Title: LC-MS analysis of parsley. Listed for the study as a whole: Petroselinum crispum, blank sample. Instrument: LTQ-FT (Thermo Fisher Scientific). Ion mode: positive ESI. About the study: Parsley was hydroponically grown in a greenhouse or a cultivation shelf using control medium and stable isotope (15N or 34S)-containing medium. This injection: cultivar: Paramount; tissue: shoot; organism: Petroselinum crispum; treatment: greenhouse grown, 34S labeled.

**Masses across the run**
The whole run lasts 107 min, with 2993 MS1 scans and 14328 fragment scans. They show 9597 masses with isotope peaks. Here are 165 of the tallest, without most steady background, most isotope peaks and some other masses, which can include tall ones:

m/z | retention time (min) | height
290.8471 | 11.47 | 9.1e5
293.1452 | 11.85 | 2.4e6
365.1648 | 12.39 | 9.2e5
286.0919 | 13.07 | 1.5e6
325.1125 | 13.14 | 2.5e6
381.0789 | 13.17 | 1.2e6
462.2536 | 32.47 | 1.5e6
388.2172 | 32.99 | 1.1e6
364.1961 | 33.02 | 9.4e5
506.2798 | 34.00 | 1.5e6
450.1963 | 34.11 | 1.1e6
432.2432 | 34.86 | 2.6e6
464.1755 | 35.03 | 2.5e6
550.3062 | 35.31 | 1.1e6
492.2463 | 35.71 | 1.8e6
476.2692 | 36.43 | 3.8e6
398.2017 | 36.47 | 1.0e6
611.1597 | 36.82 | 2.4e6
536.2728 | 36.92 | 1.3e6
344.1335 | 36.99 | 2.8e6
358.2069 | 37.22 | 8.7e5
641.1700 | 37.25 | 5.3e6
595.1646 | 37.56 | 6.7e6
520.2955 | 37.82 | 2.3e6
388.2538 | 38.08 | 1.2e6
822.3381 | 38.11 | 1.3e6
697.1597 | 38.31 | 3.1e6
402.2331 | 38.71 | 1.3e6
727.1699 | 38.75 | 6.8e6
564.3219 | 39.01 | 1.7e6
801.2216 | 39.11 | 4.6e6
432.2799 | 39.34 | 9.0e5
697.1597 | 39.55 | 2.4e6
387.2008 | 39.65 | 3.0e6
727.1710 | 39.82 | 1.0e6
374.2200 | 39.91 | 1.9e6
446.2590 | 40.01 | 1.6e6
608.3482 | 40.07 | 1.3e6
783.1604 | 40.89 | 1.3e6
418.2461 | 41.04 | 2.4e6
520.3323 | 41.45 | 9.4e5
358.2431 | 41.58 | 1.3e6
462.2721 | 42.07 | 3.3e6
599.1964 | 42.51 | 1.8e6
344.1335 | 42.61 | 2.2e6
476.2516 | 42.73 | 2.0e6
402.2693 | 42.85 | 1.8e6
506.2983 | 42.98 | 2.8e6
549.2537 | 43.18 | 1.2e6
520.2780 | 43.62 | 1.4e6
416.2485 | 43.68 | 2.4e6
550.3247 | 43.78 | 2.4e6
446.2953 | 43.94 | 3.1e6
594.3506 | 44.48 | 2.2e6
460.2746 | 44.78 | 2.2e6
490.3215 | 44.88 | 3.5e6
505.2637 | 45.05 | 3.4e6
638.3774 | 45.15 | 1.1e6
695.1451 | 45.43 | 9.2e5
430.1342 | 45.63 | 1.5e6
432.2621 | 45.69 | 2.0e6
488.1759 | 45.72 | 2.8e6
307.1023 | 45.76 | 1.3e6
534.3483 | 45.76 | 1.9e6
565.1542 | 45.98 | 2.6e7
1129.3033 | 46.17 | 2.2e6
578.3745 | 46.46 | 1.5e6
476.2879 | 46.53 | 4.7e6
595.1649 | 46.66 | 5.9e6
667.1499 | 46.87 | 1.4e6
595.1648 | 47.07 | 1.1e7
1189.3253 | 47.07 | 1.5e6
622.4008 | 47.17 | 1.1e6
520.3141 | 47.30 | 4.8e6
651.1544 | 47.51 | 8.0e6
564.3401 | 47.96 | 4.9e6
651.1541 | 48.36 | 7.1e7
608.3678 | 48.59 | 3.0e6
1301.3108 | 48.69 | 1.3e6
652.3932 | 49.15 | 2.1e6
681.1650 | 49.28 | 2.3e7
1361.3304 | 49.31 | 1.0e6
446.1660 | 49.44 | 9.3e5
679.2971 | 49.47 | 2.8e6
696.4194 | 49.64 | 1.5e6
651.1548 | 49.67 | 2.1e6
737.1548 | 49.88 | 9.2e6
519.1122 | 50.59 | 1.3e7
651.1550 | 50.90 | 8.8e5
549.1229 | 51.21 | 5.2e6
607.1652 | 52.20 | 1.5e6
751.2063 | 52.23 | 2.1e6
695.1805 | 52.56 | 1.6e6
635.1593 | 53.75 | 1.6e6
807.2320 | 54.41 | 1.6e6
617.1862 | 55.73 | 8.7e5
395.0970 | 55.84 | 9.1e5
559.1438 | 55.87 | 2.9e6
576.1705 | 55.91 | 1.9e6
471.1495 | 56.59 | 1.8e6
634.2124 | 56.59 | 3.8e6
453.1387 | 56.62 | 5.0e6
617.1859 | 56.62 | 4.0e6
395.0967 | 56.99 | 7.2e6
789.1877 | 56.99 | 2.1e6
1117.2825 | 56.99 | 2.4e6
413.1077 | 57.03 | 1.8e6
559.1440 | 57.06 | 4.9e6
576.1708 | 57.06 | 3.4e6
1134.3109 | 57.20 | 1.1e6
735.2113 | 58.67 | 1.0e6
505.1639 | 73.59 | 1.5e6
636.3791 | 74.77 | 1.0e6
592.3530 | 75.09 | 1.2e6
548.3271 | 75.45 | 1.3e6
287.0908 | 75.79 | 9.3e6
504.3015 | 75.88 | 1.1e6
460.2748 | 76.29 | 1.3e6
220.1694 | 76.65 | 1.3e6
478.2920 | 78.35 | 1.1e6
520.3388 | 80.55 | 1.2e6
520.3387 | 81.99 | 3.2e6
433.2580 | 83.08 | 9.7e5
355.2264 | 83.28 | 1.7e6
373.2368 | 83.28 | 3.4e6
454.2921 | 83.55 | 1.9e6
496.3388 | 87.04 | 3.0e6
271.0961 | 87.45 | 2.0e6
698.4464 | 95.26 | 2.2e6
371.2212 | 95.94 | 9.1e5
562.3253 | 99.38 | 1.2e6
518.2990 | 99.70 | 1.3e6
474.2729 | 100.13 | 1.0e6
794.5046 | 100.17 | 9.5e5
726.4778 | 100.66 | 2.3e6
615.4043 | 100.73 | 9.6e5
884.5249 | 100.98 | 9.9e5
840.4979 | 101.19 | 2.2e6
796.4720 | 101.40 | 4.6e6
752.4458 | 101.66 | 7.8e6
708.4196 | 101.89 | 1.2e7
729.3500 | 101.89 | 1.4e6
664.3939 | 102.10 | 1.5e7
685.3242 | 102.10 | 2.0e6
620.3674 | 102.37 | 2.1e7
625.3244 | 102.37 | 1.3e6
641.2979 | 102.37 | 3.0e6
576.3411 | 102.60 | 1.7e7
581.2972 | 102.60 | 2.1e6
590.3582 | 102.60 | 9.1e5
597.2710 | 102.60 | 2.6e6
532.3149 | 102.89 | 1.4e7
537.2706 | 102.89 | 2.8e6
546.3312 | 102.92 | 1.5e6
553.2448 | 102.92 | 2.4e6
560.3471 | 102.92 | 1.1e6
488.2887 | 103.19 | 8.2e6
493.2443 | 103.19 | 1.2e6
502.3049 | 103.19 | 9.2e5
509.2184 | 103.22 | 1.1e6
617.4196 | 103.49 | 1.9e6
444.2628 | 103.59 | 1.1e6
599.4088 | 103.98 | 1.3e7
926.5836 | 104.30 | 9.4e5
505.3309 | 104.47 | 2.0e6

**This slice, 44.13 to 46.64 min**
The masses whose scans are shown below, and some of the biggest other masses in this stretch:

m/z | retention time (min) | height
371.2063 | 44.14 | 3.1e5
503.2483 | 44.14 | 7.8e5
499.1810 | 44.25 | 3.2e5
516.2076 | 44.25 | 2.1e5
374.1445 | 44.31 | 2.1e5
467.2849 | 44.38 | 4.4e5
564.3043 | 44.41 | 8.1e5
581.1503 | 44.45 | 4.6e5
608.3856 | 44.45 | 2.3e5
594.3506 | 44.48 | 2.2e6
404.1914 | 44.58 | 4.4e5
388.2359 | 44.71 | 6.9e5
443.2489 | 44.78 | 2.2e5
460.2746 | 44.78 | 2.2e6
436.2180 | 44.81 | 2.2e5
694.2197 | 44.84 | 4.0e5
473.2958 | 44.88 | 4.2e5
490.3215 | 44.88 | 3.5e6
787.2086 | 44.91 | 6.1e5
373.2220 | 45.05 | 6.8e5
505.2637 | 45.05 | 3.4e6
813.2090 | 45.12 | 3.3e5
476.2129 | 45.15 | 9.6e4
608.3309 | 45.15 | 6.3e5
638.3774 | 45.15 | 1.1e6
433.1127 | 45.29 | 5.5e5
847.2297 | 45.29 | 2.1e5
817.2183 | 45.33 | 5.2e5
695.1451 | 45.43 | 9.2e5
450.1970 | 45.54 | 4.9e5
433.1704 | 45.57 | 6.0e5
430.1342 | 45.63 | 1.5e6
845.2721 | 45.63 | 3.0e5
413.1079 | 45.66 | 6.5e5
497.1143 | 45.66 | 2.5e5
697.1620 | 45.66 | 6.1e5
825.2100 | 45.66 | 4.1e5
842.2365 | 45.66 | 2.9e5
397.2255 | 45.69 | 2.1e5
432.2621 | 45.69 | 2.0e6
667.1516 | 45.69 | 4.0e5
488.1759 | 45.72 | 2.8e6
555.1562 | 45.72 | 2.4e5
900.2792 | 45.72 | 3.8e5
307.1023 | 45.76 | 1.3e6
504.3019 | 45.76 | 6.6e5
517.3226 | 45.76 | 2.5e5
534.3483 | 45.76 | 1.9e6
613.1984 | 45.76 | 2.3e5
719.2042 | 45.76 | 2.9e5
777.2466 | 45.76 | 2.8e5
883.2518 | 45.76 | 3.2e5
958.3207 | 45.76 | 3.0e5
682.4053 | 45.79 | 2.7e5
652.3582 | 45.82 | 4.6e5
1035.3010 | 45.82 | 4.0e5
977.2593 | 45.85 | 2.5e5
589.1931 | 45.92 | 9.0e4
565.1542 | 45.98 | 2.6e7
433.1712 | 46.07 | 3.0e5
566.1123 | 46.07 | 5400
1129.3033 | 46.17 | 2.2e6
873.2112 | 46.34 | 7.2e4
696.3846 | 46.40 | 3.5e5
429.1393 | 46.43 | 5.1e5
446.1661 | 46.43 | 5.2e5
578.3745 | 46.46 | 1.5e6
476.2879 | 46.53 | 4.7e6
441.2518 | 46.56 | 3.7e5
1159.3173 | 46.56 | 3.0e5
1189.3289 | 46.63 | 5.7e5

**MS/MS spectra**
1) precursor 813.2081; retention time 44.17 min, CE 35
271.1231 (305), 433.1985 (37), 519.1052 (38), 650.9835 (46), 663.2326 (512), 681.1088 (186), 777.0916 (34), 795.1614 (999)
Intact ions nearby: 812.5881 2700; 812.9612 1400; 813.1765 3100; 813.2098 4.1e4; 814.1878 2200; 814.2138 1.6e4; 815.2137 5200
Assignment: Composition C35H41O22+; not identified further. A better scan would help confirm this. Much of the strong signal is not assigned to this ion.

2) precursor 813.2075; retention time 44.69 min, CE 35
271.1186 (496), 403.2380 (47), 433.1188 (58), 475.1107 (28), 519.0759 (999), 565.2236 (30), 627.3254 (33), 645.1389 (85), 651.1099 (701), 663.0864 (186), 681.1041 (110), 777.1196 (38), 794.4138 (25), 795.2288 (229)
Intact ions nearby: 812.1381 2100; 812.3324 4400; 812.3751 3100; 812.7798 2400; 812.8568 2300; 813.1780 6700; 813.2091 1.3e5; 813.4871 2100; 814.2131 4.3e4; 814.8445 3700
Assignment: Composition C35H41O22+; not identified further. A better scan would help confirm this. (p = 0.95).
Peaks: 271.1186: C13H19O6+; 433.1188: C14H25O15+; 519.0759: C23H19O14+

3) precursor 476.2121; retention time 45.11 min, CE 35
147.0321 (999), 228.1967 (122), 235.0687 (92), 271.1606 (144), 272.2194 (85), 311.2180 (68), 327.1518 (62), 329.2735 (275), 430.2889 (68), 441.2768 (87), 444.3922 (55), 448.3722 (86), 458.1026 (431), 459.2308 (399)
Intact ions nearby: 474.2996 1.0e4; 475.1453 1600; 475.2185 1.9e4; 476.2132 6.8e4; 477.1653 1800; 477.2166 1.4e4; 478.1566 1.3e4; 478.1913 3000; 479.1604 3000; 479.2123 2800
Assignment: Best ion formula, uncertain: C21H34NO11+.

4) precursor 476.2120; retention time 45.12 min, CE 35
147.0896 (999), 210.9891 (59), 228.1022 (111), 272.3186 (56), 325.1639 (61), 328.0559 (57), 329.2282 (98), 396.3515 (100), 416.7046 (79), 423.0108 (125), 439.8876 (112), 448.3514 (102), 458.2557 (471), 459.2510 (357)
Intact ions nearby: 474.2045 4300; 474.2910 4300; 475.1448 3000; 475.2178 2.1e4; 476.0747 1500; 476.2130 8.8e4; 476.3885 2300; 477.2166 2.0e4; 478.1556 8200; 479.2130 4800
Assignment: Best ion formula, uncertain: C21H34NO11+. A better scan would help confirm this. Much of the strong signal is not assigned to this ion.

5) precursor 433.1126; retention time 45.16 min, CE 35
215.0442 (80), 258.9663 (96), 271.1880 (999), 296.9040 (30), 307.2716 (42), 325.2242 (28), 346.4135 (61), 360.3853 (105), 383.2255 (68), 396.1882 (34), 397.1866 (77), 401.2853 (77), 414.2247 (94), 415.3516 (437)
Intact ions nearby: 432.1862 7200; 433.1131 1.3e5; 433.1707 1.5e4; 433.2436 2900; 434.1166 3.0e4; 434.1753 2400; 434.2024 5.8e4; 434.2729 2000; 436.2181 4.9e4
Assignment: Best ion formula, uncertain: C21H21O10+. A better scan would help confirm this. Much of the strong signal is not assigned to this ion.

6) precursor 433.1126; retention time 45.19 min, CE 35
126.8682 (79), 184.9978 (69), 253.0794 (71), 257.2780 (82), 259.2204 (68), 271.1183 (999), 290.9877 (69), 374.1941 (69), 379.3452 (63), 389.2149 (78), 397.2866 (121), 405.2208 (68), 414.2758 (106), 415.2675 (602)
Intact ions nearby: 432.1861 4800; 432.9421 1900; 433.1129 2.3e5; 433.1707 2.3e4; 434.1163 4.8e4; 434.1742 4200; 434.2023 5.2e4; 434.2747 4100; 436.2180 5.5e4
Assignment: Best ion formula, uncertain: C21H21O10+.

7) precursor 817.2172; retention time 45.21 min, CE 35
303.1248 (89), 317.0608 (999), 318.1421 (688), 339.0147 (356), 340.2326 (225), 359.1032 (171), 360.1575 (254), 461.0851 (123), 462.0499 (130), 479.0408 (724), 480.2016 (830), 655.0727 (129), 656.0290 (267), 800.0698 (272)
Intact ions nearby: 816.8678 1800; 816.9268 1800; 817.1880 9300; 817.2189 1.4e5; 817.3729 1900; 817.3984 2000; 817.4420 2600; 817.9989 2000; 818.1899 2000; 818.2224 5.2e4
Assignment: Best ion formula, uncertain: C38H41O20+.

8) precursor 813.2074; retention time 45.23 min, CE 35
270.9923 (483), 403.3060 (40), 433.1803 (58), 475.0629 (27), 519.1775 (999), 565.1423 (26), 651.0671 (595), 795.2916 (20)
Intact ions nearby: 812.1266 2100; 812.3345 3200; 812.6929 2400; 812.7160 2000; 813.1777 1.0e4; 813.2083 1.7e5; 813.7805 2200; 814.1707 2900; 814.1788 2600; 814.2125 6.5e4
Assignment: Composition C35H41O22+; not identified further. A better scan would help confirm this. (p = 0.95).
Peaks: 433.1803: C30H25O3+; 651.0671: C23H23O22+

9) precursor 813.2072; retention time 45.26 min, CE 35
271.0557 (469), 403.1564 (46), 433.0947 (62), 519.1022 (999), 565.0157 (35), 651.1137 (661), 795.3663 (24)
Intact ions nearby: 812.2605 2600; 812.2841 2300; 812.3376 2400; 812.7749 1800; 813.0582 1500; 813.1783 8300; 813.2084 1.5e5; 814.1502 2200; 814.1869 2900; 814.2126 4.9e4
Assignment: Composition C35H41O22+; not identified further. A better scan would help confirm this.

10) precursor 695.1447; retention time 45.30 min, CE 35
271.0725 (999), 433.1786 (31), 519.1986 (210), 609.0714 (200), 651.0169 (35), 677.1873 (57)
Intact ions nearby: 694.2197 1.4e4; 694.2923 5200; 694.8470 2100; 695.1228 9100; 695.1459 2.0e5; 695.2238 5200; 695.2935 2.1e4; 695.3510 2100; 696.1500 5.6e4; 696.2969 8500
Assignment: Best ion formula, uncertain: C30H31O19+. A better scan would help confirm this. Much of the strong signal is not assigned to this ion.

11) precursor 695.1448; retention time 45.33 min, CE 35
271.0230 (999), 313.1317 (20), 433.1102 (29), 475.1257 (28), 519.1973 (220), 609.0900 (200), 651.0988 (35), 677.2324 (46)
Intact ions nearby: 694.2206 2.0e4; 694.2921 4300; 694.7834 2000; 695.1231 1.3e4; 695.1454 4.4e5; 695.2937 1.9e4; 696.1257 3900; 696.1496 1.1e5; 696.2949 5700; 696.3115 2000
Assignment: C30H31O19+; most likely C30H30O19 as [M+H]+. No structure assigned. A better scan would help confirm this. (p = 0.80).
Peaks: 609.0900: C29H21O15+
Structure candidates for C30H30O19 [M+H]+, most likely first: Apigenin 7-glucuronide-4'-(6''-malonylglucoside), O=C(O)CC(=O)OCC1OC(Oc2ccc(-c3cc(=O)c4c(O)cc(OC5OC(C(=O)O)C(O)C(O)C5O)cc4o3)cc2)C(O)C(O)C1O, p=0.11; other, p=0.89

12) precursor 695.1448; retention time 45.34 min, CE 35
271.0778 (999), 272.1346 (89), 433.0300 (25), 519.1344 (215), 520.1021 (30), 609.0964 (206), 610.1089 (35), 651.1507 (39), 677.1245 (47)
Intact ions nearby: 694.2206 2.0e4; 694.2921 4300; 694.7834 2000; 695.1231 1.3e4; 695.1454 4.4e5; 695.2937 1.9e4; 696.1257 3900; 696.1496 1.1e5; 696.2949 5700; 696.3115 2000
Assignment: Best ion formula, uncertain: C30H31O19+. A better scan would help confirm this.

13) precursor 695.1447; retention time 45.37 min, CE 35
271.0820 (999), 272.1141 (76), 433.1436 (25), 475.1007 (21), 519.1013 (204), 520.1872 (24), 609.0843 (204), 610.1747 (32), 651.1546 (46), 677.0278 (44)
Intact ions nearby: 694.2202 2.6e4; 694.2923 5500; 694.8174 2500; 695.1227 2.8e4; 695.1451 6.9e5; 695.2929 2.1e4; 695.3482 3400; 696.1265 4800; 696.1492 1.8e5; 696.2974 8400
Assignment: C30H31O19+; most likely C30H30O19 as [M+H]+. No structure assigned. A better scan would help confirm this. (p = 0.80).
Peaks: 271.0820: C12H15O7+; 651.1546: C29H31O17+
Structure candidates for C30H30O19 [M+H]+, most likely first: Apigenin 7-glucuronide-4'-(6''-malonylglucoside), O=C(O)CC(=O)OCC1OC(Oc2ccc(-c3cc(=O)c4c(O)cc(OC5OC(C(=O)O)C(O)C(O)C5O)cc4o3)cc2)C(O)C(O)C1O, p=0.11; other, p=0.89

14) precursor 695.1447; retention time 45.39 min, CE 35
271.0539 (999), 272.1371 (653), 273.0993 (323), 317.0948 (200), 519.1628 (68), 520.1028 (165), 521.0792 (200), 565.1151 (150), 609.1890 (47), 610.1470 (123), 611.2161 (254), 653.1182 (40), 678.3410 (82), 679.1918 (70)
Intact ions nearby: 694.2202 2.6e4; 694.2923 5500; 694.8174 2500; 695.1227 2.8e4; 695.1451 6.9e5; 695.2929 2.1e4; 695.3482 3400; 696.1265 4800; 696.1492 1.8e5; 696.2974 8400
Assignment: Best ion formula, uncertain: C30H31O19+.

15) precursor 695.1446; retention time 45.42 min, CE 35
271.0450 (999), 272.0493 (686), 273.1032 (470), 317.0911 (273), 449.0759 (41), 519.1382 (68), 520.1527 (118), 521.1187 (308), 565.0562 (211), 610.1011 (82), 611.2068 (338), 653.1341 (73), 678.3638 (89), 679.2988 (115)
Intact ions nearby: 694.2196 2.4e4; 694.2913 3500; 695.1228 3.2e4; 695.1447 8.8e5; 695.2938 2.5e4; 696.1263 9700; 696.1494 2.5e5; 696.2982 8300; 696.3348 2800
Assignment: Composition C30H31O19+; not identified further. A better scan would help confirm this.

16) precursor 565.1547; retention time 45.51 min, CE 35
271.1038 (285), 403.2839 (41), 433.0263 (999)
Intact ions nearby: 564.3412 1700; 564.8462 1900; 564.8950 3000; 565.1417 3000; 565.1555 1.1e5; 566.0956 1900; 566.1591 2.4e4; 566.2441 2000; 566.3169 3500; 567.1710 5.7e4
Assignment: Composition C26H29O14+; not identified further. A better scan would help confirm this. Much of the strong signal is not assigned to this ion.

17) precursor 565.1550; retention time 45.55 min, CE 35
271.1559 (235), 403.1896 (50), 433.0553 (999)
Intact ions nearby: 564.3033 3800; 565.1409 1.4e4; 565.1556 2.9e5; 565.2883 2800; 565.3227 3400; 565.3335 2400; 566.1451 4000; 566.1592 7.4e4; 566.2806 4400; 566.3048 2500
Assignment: Composition C26H29O14+; not identified further. A better scan would help confirm this. (p = 0.95).
Peaks: 433.0553: C23H13O9+

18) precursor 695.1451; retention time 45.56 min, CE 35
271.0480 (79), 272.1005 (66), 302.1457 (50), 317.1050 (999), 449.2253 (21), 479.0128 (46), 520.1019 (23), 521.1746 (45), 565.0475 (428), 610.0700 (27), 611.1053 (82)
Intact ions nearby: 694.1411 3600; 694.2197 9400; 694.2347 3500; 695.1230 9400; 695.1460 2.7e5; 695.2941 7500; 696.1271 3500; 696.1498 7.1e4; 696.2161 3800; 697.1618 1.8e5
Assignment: Composition C30H31O19+; not identified further. A better scan would help confirm this.

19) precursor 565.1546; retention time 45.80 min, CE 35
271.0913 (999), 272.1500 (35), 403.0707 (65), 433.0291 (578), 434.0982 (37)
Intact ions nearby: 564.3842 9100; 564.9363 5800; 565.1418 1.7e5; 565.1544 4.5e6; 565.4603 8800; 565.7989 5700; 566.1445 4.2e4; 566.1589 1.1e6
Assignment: Best ion formula, uncertain: C26H29O14+. A better scan would help confirm this. Much of the strong signal is not assigned to this ion.

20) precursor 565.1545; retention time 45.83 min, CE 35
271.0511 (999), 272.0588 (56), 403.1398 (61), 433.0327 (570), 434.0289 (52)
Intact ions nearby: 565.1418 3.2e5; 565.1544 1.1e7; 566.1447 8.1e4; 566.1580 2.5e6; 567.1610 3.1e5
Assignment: Composition C26H29O14+; not identified further. A better scan would help confirm this. Much of the strong signal is not assigned to this ion.

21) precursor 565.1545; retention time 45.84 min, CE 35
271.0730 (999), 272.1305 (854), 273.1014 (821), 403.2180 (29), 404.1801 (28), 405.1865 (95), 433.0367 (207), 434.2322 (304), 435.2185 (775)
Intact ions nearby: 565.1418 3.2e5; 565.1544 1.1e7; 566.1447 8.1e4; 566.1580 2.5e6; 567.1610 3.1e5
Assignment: Best ion formula, uncertain: C26H29O14+. A better scan would help confirm this. Much of the strong signal is not assigned to this ion.

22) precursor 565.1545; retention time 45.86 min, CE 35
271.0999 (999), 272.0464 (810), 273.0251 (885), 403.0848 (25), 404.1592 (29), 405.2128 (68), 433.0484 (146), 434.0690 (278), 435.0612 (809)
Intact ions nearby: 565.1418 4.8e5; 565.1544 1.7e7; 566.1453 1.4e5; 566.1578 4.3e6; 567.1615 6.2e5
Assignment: Composition C26H29O14+; not identified further. A better scan would help confirm this. (p = 0.98).
Peaks: 273.0251: C10H9O9+; 434.0690: C16H18O14+•

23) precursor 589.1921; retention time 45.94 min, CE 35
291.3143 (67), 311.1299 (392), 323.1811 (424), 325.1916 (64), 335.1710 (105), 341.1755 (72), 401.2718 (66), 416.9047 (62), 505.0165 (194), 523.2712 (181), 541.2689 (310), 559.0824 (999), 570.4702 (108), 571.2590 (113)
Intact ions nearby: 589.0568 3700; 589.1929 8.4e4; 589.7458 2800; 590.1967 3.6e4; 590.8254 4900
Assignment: Best ion formula, uncertain: C29H33O13+. Much of the strong signal is not assigned to this ion.

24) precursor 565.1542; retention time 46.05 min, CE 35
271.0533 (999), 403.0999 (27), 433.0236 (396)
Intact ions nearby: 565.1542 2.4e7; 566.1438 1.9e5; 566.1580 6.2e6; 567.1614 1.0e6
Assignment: Best ion formula, uncertain: C26H29O14+. A better scan would help confirm this. (p = 0.88).
Structure candidates, most likely first: Apiin, O=c1cc(-c2ccc(O)cc2)oc2cc(OC3OC(CO)C(O)C(O)C3OC3OCC(O)(CO)C3O)cc(O)c12 as [M+H]+, p=0.21; Pelargonidin 3-lathyroside, OCC1OC(Oc2cc3c(O)cc(O)cc3[o+]c2-c2ccc(O)cc2)C(OC2OCC(O)C(O)C2O)C(O)C1O as [M]+, p=0.03; other, p=0.76

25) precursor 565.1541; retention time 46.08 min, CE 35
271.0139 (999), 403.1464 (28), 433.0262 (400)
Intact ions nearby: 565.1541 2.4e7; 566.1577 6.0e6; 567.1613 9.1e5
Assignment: Best ion formula, uncertain: C26H29O14+. A better scan would help confirm this.

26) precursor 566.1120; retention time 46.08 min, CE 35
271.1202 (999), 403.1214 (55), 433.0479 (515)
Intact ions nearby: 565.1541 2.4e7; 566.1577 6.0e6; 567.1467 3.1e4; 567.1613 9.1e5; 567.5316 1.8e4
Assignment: Ranked ion formulas (unconfirmed): C16H30N3O15P2+, score 0.20. The spectrum may be mixed.

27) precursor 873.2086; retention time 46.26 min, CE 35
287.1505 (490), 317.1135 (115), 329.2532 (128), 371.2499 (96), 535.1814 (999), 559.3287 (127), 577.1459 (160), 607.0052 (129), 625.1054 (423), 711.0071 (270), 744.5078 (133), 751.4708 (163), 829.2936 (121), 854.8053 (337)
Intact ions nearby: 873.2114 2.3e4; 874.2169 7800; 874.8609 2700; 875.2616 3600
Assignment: Best ion formula, uncertain: C40H41O22+. A better scan would help confirm this.

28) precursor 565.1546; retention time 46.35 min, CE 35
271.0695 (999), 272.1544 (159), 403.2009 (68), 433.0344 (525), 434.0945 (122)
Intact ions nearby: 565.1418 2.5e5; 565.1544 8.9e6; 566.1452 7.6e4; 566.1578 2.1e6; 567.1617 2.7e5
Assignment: Best ion formula, uncertain: C26H29O14+. A better scan would help confirm this. Much of the strong signal is not assigned to this ion.

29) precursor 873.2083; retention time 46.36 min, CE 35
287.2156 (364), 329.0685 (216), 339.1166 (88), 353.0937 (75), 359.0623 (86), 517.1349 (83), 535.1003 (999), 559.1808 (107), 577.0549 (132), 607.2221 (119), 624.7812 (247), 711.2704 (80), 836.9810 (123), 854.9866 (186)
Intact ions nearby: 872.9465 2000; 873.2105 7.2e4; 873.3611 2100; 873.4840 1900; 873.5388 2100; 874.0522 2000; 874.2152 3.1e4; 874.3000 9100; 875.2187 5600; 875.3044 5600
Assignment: Best ion formula, uncertain: C40H41O22+.

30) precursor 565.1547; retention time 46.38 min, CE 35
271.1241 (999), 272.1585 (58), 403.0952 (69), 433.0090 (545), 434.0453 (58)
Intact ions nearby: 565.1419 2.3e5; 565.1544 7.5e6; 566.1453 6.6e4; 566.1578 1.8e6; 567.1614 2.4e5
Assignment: Best ion formula, uncertain: C26H29O14+. A better scan would help confirm this. Much of the strong signal is not assigned to this ion.

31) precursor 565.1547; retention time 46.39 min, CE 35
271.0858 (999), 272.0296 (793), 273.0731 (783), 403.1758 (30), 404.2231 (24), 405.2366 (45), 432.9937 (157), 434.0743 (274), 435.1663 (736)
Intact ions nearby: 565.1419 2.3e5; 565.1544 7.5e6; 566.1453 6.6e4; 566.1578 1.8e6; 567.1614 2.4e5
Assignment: Composition C26H29O14+; not identified further. A better scan would help confirm this.

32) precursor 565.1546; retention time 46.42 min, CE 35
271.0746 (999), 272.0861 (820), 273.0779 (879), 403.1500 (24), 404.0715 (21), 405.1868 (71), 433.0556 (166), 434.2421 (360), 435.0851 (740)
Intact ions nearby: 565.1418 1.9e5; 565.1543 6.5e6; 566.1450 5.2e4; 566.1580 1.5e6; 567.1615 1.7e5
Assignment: Best ion formula, uncertain: C26H29O14+. A better scan would help confirm this.

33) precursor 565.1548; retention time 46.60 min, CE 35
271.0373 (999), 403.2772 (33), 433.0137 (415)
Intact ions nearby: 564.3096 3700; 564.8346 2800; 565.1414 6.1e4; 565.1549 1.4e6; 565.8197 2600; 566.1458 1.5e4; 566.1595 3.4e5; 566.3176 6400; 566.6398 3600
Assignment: Composition C26H29O14+; not identified further. A better scan would help confirm this.

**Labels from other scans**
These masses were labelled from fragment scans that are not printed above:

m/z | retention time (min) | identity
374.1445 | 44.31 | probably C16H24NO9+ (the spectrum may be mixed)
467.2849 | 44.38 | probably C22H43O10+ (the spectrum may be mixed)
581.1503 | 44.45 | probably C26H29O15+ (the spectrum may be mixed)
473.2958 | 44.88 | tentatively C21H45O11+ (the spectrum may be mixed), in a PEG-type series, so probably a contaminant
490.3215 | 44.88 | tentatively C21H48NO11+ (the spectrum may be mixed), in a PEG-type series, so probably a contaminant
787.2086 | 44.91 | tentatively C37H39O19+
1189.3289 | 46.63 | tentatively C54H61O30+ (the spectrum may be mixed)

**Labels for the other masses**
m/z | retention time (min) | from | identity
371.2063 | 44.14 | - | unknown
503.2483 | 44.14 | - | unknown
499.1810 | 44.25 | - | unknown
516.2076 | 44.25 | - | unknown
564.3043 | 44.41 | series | probably a PEG-type polymer or detergent, in a series with steps of C2H4O
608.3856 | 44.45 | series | probably a PEG-type polymer or detergent, in a series with steps of C2H4O
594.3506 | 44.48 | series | probably a PEG-type polymer or detergent, in a series with steps of C2H4O
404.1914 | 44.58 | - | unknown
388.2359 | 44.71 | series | probably a PEG-type polymer or detergent, in a series with steps of C2H4O
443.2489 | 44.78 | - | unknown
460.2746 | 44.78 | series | probably a PEG-type polymer or detergent, in a series with steps of C2H4O
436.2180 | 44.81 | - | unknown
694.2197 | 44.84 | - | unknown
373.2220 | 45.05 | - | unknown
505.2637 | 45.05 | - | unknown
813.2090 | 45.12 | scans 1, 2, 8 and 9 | probably C35H41O22+ (the spectrum may be mixed)
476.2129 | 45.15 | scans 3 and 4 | tentatively C21H34NO11+
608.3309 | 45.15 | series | probably a PEG-type polymer or detergent, in a series with steps of C2H4O
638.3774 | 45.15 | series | probably a PEG-type polymer or detergent, in a series with steps of C2H4O
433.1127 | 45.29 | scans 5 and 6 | tentatively C21H21O10+ (the spectrum may be mixed)
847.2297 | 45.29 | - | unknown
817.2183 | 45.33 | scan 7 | tentatively C38H41O20+
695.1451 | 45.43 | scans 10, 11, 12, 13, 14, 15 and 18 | probably C30H30O19 [M+H]+
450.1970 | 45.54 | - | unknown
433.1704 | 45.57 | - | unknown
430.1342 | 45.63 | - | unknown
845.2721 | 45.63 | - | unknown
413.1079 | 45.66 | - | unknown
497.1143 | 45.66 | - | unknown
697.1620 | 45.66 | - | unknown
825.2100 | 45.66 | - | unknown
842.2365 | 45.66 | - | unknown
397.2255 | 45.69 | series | probably a PEG-type polymer or detergent, in a series with steps of C2H4O
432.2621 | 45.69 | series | probably a PEG-type polymer or detergent, in a series with steps of C2H4O
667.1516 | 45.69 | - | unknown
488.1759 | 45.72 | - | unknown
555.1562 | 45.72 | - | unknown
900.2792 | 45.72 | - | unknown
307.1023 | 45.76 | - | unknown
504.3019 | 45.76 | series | probably a PEG-type polymer or detergent, in a series with steps of C2H4O
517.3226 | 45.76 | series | probably a PEG-type polymer or detergent, in a series with steps of C2H4O
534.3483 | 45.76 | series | probably a PEG-type polymer or detergent, in a series with steps of C2H4O
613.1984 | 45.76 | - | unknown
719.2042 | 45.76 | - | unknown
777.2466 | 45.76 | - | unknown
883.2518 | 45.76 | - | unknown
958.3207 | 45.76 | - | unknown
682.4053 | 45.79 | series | probably a PEG-type polymer or detergent, in a series with steps of C2H4O
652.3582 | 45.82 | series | probably a PEG-type polymer or detergent, in a series with steps of C2H4O
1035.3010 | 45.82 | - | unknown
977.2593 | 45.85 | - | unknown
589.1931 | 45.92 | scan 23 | tentatively C29H33O13+ (the spectrum may be mixed)
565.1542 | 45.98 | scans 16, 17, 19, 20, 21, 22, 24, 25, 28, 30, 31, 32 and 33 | probably C26H29O14+ (the spectrum may be mixed)
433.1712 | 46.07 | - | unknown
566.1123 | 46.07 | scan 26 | unknown
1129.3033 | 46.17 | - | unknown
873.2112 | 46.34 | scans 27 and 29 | tentatively C40H41O22+
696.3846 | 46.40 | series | probably a PEG-type polymer or detergent, in a series with steps of C2H4O
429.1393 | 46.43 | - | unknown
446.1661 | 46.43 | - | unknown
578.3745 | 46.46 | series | probably a PEG-type polymer or detergent, in a series with steps of C2H4O
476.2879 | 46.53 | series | probably a PEG-type polymer or detergent, in a series with steps of C2H4O
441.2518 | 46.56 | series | probably a PEG-type polymer or detergent, in a series with steps of C2H4O
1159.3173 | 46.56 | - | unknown